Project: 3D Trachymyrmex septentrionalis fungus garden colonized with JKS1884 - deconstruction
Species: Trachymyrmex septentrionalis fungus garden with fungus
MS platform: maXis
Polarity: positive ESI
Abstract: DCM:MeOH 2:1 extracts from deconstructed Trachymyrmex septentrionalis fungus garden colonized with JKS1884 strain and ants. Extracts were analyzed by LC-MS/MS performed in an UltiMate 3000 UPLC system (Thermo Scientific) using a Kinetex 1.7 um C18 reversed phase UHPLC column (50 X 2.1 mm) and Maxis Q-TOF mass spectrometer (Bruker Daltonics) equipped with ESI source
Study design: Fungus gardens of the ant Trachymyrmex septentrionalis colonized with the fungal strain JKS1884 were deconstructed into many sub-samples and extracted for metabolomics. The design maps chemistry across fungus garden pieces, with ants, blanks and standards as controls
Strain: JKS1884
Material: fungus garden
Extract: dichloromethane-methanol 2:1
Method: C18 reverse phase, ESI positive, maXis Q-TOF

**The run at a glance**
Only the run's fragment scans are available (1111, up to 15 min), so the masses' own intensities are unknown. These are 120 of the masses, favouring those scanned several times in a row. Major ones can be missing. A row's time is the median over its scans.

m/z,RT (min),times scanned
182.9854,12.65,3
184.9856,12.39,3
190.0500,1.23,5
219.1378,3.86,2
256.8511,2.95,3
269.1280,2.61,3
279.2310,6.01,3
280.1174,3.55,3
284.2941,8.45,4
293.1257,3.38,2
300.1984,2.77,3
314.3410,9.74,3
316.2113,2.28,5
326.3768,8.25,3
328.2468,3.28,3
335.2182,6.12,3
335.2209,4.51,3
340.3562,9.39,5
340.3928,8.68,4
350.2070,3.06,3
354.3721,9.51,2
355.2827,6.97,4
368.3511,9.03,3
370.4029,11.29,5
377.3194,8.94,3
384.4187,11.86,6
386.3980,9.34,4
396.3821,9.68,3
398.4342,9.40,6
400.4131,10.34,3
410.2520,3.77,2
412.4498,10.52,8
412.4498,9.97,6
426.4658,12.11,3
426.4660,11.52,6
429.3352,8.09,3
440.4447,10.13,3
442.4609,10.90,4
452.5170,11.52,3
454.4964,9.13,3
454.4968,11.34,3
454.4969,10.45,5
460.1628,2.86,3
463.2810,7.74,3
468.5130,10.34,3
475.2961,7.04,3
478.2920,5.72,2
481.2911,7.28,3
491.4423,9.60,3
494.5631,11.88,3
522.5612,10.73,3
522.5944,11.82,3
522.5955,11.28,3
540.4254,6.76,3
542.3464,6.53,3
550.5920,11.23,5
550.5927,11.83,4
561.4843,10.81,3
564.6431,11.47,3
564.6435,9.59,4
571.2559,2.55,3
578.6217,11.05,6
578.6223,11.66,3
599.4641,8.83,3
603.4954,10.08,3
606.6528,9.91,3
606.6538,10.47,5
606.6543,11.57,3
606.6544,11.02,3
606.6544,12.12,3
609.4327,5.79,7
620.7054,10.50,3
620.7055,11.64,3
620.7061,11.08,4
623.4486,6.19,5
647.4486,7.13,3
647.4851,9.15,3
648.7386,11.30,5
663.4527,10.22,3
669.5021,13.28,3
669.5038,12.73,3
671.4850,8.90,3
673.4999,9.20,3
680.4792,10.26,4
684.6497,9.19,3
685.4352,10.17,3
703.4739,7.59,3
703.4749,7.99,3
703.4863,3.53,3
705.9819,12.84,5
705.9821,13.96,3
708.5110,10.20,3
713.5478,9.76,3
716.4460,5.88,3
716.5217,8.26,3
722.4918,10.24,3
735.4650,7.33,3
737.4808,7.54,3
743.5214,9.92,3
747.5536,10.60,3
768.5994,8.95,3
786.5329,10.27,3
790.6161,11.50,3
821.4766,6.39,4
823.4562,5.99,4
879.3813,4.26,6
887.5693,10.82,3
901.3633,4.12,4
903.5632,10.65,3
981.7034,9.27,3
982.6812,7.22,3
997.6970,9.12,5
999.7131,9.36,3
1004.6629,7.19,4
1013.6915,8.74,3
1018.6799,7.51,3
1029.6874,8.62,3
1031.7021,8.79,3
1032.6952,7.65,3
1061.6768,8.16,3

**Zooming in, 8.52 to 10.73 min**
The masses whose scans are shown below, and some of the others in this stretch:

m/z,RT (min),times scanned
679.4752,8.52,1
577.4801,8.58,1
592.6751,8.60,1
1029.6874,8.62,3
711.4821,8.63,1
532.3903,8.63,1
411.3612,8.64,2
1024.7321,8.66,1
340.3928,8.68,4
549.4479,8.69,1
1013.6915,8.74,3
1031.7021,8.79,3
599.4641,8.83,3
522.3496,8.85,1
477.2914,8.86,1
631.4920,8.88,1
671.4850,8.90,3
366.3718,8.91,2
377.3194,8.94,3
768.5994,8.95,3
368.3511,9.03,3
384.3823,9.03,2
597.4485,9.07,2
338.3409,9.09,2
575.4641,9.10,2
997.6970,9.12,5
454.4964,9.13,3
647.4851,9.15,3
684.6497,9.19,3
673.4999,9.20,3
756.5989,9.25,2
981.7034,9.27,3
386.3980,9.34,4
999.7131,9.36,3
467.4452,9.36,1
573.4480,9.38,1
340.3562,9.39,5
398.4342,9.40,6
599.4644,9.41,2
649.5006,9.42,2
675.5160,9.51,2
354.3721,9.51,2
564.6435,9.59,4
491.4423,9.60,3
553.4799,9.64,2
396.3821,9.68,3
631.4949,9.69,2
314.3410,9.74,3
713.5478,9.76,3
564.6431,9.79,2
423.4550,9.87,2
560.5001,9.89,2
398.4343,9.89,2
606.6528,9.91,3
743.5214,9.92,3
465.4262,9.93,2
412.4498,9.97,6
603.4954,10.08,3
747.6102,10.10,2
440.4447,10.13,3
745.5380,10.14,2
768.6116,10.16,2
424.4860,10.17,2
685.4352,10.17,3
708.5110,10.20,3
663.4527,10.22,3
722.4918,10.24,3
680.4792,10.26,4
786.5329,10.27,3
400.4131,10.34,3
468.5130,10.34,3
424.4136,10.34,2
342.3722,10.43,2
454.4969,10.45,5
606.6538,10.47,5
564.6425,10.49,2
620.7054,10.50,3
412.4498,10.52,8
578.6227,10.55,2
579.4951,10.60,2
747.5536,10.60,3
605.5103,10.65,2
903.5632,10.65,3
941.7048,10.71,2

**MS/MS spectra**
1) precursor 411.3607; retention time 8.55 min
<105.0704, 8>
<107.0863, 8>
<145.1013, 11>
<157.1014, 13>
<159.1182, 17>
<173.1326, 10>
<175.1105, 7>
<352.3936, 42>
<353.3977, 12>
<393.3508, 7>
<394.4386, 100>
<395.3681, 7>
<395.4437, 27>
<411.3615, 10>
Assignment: Best ion formula, uncertain: C29H47O+. Another ion of the same compound would help confirm this. Some main peaks are unassigned, so the spectrum may be mixed.

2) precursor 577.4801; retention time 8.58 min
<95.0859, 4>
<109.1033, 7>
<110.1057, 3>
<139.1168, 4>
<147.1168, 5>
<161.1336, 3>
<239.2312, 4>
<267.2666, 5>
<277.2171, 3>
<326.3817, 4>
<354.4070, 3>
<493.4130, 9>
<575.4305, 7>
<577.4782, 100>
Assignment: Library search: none. Formula: undetermined. Fragments with one fitting formula: 161.1336 C12H17+, 147.1168 C11H15+, 95.0859 C7H11+.

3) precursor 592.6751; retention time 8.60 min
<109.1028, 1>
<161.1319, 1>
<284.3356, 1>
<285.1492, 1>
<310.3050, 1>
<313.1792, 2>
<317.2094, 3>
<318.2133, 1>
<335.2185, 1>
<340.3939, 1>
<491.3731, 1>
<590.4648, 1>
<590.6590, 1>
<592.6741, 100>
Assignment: The ion is C41H86N+. A better scan would help confirm this.

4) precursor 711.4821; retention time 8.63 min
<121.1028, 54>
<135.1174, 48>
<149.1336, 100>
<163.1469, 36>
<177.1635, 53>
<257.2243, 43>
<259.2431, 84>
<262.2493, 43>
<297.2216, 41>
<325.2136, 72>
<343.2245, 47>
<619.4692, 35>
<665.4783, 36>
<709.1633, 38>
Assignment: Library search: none. Formula: undetermined. Mass differences fit CH2O2 to 665.4783. Fragments with one fitting formula: 149.1336 C11H17+, 135.1174 C10H15+.

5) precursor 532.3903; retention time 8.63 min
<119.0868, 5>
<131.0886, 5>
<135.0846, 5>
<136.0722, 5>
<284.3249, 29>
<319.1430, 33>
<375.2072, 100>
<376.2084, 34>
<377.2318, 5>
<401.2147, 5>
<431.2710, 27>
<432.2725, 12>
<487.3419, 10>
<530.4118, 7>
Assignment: Best ion formula, uncertain: C32H55NO3P+.

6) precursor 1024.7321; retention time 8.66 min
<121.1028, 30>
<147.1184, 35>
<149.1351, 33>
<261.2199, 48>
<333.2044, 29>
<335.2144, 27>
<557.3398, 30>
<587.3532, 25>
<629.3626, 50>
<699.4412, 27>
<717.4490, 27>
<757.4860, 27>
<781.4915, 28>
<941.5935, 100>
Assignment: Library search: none. Formula: undetermined.

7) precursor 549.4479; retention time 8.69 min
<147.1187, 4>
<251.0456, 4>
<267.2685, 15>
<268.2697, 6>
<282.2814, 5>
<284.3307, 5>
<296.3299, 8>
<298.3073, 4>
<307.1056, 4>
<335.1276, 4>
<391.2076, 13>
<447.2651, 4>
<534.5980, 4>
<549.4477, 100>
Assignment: The ion is C32H62NaO5+. Another ion of the same compound would help confirm this.

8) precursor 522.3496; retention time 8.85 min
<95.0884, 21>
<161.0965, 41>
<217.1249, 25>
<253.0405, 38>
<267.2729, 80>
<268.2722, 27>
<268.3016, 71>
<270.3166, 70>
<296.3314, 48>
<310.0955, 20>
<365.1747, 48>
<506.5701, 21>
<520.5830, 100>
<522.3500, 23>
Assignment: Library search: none. Formula: undetermined.

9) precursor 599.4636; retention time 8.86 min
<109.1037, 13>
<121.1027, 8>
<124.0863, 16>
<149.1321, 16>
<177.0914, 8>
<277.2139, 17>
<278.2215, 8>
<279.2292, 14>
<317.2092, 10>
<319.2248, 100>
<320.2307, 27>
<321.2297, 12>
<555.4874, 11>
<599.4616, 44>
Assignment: Best ion formula, uncertain: C36H64NaO5+. Confidence 0.59.
Assigned peaks: 149.1321: C11H17+; 177.0914: C11H13O2+; 277.2139: C16H30NaO2+; 279.2292: C16H32NaO2+; 317.2092: C18H30NaO3+; 319.2248: C18H32NaO3+; 599.4616: C36H64NaO5+ (precursor)

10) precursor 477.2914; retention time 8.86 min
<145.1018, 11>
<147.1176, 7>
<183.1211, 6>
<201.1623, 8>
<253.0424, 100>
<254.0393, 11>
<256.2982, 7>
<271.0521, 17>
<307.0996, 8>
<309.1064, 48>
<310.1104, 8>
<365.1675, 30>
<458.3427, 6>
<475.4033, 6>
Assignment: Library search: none. Formula: undetermined. Fragments with one fitting formula: 147.1176 C11H15+, 145.1018 C11H13+.

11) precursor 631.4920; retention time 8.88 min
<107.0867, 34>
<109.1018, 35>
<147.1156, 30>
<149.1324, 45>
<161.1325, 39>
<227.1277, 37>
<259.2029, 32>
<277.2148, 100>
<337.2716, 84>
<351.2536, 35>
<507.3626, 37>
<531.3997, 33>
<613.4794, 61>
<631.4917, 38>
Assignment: Best ion formula, uncertain: C39H67O6+. A better scan would help confirm this.

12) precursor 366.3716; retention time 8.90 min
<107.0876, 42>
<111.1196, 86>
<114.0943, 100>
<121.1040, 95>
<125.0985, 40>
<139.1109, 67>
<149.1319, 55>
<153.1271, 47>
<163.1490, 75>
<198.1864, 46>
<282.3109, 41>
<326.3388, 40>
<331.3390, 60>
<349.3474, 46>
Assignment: Best ion formula, uncertain: C24H48NO+. Some main peaks are unassigned, so the spectrum may be mixed.

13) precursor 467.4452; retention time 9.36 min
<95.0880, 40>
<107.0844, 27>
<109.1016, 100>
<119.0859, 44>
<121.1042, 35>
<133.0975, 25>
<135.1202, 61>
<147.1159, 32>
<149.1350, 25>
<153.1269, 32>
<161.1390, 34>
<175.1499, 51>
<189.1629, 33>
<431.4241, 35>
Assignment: Best ion formula, uncertain: C30H59O3+.

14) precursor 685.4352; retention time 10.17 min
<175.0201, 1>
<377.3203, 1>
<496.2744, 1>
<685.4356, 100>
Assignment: Likely Tris(2,4-di-tert-butylphenyl)phosphate, CC(C)(C)c1ccc(OP(=O)(Oc2ccc(C(C)(C)C)cc2C(C)(C)C)Oc2ccc(C(C)(C)C)cc2C(C)(C)C)c(C(C)(C)C)c1 (C42H63O4P, [M+Na]+). Confidence 0.75. Class: Organic phosphoric acids and derivatives. Another ion of the same compound would help confirm this.

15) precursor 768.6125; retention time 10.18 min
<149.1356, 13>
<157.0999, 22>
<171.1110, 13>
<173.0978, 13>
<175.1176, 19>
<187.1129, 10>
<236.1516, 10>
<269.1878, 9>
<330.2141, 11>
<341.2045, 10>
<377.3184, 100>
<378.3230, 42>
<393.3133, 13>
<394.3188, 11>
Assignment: Best ion formula, uncertain: C48H82NO6+. A better scan would help confirm this.

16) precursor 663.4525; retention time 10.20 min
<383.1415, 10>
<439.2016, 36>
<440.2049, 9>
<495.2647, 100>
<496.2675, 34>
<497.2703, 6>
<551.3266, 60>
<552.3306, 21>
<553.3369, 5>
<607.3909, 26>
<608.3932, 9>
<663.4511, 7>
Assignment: Appears at about the same time as scan 14, and together they fit one molecule, C42H63O4P, as [M+Na]+ there and [M+H]+ here. [M+H]+ of Tris(2,4-di-tert-butylphenyl)phosphate (C42H63O4P); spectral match. CC(C)(C)c1ccc(OP(=O)(Oc2ccc(C(C)(C)C)cc2C(C)(C)C)Oc2ccc(C(C)(C)C)cc2C(C)(C)C)c(C(C)(C)C)c1.
Assigned peaks: 383.1415: C22H24O4P+; 495.2647: C30H40O4P+ (loss of C12H24); 607.3909: C38H56O4P+ (loss of C4H8); 663.4511: C42H64O4P+ (precursor)

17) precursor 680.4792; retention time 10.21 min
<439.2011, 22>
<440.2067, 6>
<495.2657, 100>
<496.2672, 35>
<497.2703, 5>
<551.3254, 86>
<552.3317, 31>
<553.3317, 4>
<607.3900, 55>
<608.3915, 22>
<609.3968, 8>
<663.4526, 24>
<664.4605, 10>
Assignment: Best ion formula, uncertain: C42H67NO4P+. Confidence 0.86.
Assigned peaks: 495.2657: C30H40O4P+ (loss of C12H27N); 607.3900: C38H56O4P+ (loss of C4H11N); 663.4526: C42H64O4P+ (loss of NH3)

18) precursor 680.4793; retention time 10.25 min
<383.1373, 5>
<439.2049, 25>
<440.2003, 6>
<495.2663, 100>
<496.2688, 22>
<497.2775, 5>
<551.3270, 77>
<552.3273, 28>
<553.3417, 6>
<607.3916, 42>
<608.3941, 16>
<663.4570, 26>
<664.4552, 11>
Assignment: Best ion formula, uncertain: C42H67NO4P+. Confidence 0.86.
Assigned peaks: 439.2049: C26H32O4P+; 440.2003: C25H31NO4P+; 495.2663: C30H40O4P+ (loss of C12H27N); 607.3916: C38H56O4P+ (loss of C4H11N); 663.4570: C42H64O4P+ (loss of NH3)

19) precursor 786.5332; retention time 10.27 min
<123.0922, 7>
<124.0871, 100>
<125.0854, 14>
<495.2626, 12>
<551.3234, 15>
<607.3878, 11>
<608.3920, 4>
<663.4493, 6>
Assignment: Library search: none. Formula: undetermined. Fragments with one fitting formula: 124.0871 C6H10N3+, 123.0922 C7H11N2+.

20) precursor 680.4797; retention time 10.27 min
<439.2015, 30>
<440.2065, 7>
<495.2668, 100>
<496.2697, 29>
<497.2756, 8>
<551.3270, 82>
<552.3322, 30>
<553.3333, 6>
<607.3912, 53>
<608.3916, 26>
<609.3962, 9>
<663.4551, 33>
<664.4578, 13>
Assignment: Best ion formula, uncertain: C42H67NO4P+. Confidence 0.86.
Assigned peaks: 495.2668: C30H40O4P+ (loss of C12H27N); 607.3912: C38H56O4P+ (loss of C4H11N); 663.4551: C42H64O4P+ (loss of NH3)

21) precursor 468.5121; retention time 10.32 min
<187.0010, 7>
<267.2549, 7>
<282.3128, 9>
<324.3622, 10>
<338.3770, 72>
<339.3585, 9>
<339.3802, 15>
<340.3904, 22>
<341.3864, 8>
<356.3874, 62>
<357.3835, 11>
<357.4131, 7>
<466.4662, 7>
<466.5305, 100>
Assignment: Best ion formula, uncertain: C31H66NO+.

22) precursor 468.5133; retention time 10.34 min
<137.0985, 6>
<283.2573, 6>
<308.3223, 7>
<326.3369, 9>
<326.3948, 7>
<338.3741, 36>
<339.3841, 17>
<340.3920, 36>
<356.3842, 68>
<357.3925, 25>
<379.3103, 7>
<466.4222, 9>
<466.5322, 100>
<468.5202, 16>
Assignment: The ion is C31H66NO+. A better scan would help confirm this. Some main peaks are unassigned, so the spectrum may be mixed.

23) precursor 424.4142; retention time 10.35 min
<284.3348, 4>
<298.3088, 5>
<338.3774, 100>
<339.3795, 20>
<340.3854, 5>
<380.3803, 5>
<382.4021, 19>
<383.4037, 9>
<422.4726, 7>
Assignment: Best ion formula, uncertain: C27H54NO2+. A better scan would help confirm this. Confidence 0.70.
Assigned peaks: 338.3774: C23H48N+ (loss of C4H6O2)

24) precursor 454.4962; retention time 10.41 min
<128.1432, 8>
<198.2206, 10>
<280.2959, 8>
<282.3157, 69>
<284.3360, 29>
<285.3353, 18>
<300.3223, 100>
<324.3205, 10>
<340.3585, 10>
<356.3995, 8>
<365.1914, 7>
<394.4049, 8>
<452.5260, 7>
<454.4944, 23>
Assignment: Best ion formula, uncertain: C30H64NO+. A better scan would help confirm this. Some main peaks are unassigned, so the spectrum may be mixed.

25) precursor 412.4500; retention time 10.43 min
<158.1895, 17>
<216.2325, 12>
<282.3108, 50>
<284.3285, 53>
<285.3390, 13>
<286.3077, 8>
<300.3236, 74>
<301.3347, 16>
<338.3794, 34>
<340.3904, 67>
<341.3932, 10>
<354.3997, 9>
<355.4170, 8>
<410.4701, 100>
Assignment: Best ion formula, uncertain: C27H58NO+. A better scan would help confirm this.

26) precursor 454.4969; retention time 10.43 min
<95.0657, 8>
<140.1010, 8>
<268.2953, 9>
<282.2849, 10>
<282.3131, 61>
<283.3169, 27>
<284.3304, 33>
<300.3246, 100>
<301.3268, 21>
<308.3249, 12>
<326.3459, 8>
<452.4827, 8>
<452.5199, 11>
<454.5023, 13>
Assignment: Best ion formula, uncertain: C30H64NO+. A better scan would help confirm this.

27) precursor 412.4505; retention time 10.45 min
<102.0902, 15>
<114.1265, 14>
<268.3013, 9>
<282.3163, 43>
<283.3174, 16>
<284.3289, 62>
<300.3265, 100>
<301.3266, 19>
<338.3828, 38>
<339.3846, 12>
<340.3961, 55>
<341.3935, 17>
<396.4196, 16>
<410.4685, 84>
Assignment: Best ion formula, uncertain: C27H58NO+. A better scan would help confirm this.

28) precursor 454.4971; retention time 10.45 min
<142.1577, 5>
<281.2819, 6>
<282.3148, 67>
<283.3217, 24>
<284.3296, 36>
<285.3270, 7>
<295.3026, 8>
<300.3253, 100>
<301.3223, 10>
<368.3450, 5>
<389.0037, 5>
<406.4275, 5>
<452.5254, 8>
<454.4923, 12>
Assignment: Best ion formula, uncertain: C30H64NO+. A better scan would help confirm this.

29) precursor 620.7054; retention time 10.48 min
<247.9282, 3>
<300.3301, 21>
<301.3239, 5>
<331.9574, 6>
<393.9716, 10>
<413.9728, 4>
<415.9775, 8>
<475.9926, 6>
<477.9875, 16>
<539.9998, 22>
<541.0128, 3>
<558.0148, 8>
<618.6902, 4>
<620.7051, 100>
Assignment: Reads as inorganic or metal-containing ion. A better scan would help confirm this. Confidence 0.78.

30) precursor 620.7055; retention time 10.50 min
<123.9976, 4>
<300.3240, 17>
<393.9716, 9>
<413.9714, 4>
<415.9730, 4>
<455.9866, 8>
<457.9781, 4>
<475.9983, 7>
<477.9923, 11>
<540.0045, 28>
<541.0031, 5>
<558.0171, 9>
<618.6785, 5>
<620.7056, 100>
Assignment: Reads as inorganic or metal-containing ion. Confidence 0.80.

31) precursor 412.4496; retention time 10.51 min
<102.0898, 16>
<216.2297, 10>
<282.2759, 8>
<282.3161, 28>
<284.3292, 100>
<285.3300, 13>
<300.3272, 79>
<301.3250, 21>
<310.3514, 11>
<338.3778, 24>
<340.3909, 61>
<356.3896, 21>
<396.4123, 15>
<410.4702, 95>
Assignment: Best ion formula, uncertain: C27H58NO+. A better scan would help confirm this.

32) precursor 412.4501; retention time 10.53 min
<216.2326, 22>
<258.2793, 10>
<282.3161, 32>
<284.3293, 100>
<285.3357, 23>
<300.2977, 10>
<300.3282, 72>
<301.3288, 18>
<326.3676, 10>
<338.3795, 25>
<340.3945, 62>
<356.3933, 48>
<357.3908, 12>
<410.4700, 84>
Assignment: The ion is C27H58NO+. A better scan would help confirm this.

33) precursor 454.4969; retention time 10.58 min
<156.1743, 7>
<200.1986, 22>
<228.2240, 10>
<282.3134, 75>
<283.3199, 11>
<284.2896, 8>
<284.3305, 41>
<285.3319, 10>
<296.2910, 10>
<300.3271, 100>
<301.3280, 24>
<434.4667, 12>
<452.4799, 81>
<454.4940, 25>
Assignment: Best ion formula, uncertain: C30H64NO+. A better scan would help confirm this.

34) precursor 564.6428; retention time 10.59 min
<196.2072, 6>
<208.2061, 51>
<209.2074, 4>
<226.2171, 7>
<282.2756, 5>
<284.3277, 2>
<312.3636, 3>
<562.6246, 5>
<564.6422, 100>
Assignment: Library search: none. Formula candidates: C39H82N+, score 0.23.

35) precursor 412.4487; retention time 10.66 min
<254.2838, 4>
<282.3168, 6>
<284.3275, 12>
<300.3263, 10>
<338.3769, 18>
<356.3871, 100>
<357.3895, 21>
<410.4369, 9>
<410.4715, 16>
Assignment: Best ion formula, uncertain: C27H58NO+. A better scan would help confirm this.

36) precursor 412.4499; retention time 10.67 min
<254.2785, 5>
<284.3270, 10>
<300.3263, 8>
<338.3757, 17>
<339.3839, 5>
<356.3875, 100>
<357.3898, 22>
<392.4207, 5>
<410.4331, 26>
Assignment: Best ion formula, uncertain: C27H58NO+. A better scan would help confirm this.

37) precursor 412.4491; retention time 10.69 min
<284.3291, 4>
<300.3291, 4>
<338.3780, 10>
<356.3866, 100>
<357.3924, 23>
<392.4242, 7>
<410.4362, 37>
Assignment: Best ion formula, uncertain: C27H58NO+. A better scan would help confirm this.

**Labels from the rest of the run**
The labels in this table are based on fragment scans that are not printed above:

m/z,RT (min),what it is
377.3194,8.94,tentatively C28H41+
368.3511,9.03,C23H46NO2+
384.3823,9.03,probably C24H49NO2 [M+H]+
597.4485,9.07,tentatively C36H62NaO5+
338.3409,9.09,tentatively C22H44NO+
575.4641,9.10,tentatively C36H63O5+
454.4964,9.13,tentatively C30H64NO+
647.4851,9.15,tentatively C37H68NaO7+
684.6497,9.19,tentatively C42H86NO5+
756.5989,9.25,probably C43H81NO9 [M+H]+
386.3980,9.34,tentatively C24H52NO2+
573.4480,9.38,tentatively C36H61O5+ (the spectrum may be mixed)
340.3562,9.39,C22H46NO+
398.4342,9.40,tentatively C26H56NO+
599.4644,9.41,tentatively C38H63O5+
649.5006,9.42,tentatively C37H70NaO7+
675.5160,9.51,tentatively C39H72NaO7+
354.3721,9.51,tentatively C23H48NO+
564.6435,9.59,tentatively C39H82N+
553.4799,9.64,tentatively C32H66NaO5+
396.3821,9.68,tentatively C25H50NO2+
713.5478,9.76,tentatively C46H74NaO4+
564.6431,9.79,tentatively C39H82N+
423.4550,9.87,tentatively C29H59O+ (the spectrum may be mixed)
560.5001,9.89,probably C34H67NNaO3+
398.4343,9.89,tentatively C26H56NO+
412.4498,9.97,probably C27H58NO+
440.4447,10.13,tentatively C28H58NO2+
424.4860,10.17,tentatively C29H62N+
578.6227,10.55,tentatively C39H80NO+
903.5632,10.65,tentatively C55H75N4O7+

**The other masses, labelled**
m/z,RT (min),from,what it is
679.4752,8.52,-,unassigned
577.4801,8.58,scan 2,unassigned
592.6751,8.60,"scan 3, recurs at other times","probably C41H86N+ (perhaps background, or a peak's tail)"
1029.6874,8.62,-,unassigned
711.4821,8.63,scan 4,unassigned
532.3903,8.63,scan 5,tentatively C32H55NO3P+
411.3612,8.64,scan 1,tentatively C29H47O+ (the spectrum may be mixed)
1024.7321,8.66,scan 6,unassigned
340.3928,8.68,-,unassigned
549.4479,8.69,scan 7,probably C32H62NaO5+
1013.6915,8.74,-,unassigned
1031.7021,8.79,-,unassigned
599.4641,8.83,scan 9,tentatively C36H64NaO5+
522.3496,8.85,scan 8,unassigned
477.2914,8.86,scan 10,unassigned
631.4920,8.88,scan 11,tentatively C39H67O6+
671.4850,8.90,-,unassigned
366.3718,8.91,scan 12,tentatively C24H48NO+ (the spectrum may be mixed)
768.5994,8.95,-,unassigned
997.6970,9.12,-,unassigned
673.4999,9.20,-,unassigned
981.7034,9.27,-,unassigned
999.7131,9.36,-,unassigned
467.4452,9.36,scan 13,tentatively C30H59O3+
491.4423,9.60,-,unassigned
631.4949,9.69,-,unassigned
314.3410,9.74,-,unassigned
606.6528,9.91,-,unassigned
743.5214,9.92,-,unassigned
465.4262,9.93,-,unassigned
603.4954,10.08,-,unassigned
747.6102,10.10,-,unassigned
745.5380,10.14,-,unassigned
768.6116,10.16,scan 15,tentatively C48H82NO6+
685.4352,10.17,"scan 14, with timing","probably [M+Na]+ of the molecule that gives 663.4527 (putatively Tris(2,4-di-tert-butylphenyl)phosphate), usually a lab contaminant"
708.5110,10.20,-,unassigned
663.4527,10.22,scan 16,"putatively Tris(2,4-di-tert-butylphenyl)phosphate, C42H63O4P [M+H]+, usually a lab contaminant"
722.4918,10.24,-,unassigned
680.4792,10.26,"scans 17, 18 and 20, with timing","probably [M+NH4]+ of the molecule that gives 663.4527 (putatively Tris(2,4-di-tert-butylphenyl)phosphate), usually a lab contaminant"
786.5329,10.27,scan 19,unassigned
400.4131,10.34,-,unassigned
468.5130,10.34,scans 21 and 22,tentatively C31H66NO+
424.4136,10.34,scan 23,tentatively C27H54NO2+
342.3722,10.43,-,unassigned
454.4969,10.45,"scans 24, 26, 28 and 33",tentatively C30H64NO+ (the spectrum may be mixed)
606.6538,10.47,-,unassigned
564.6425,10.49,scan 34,unassigned
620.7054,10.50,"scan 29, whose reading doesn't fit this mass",unassigned
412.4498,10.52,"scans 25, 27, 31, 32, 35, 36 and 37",tentatively C27H58NO+
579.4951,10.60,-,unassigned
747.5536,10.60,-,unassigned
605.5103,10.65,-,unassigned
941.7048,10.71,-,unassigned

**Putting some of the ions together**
- At 10.22 min, 3 masses probably come from one molecule, putatively Tris(2,4-di-tert-butylphenyl)phosphate (C42H63O4P), usually a lab contaminant: 663.4527 [M+H]+, 685.4352 [M+Na]+ and 680.4792 [M+NH4]+.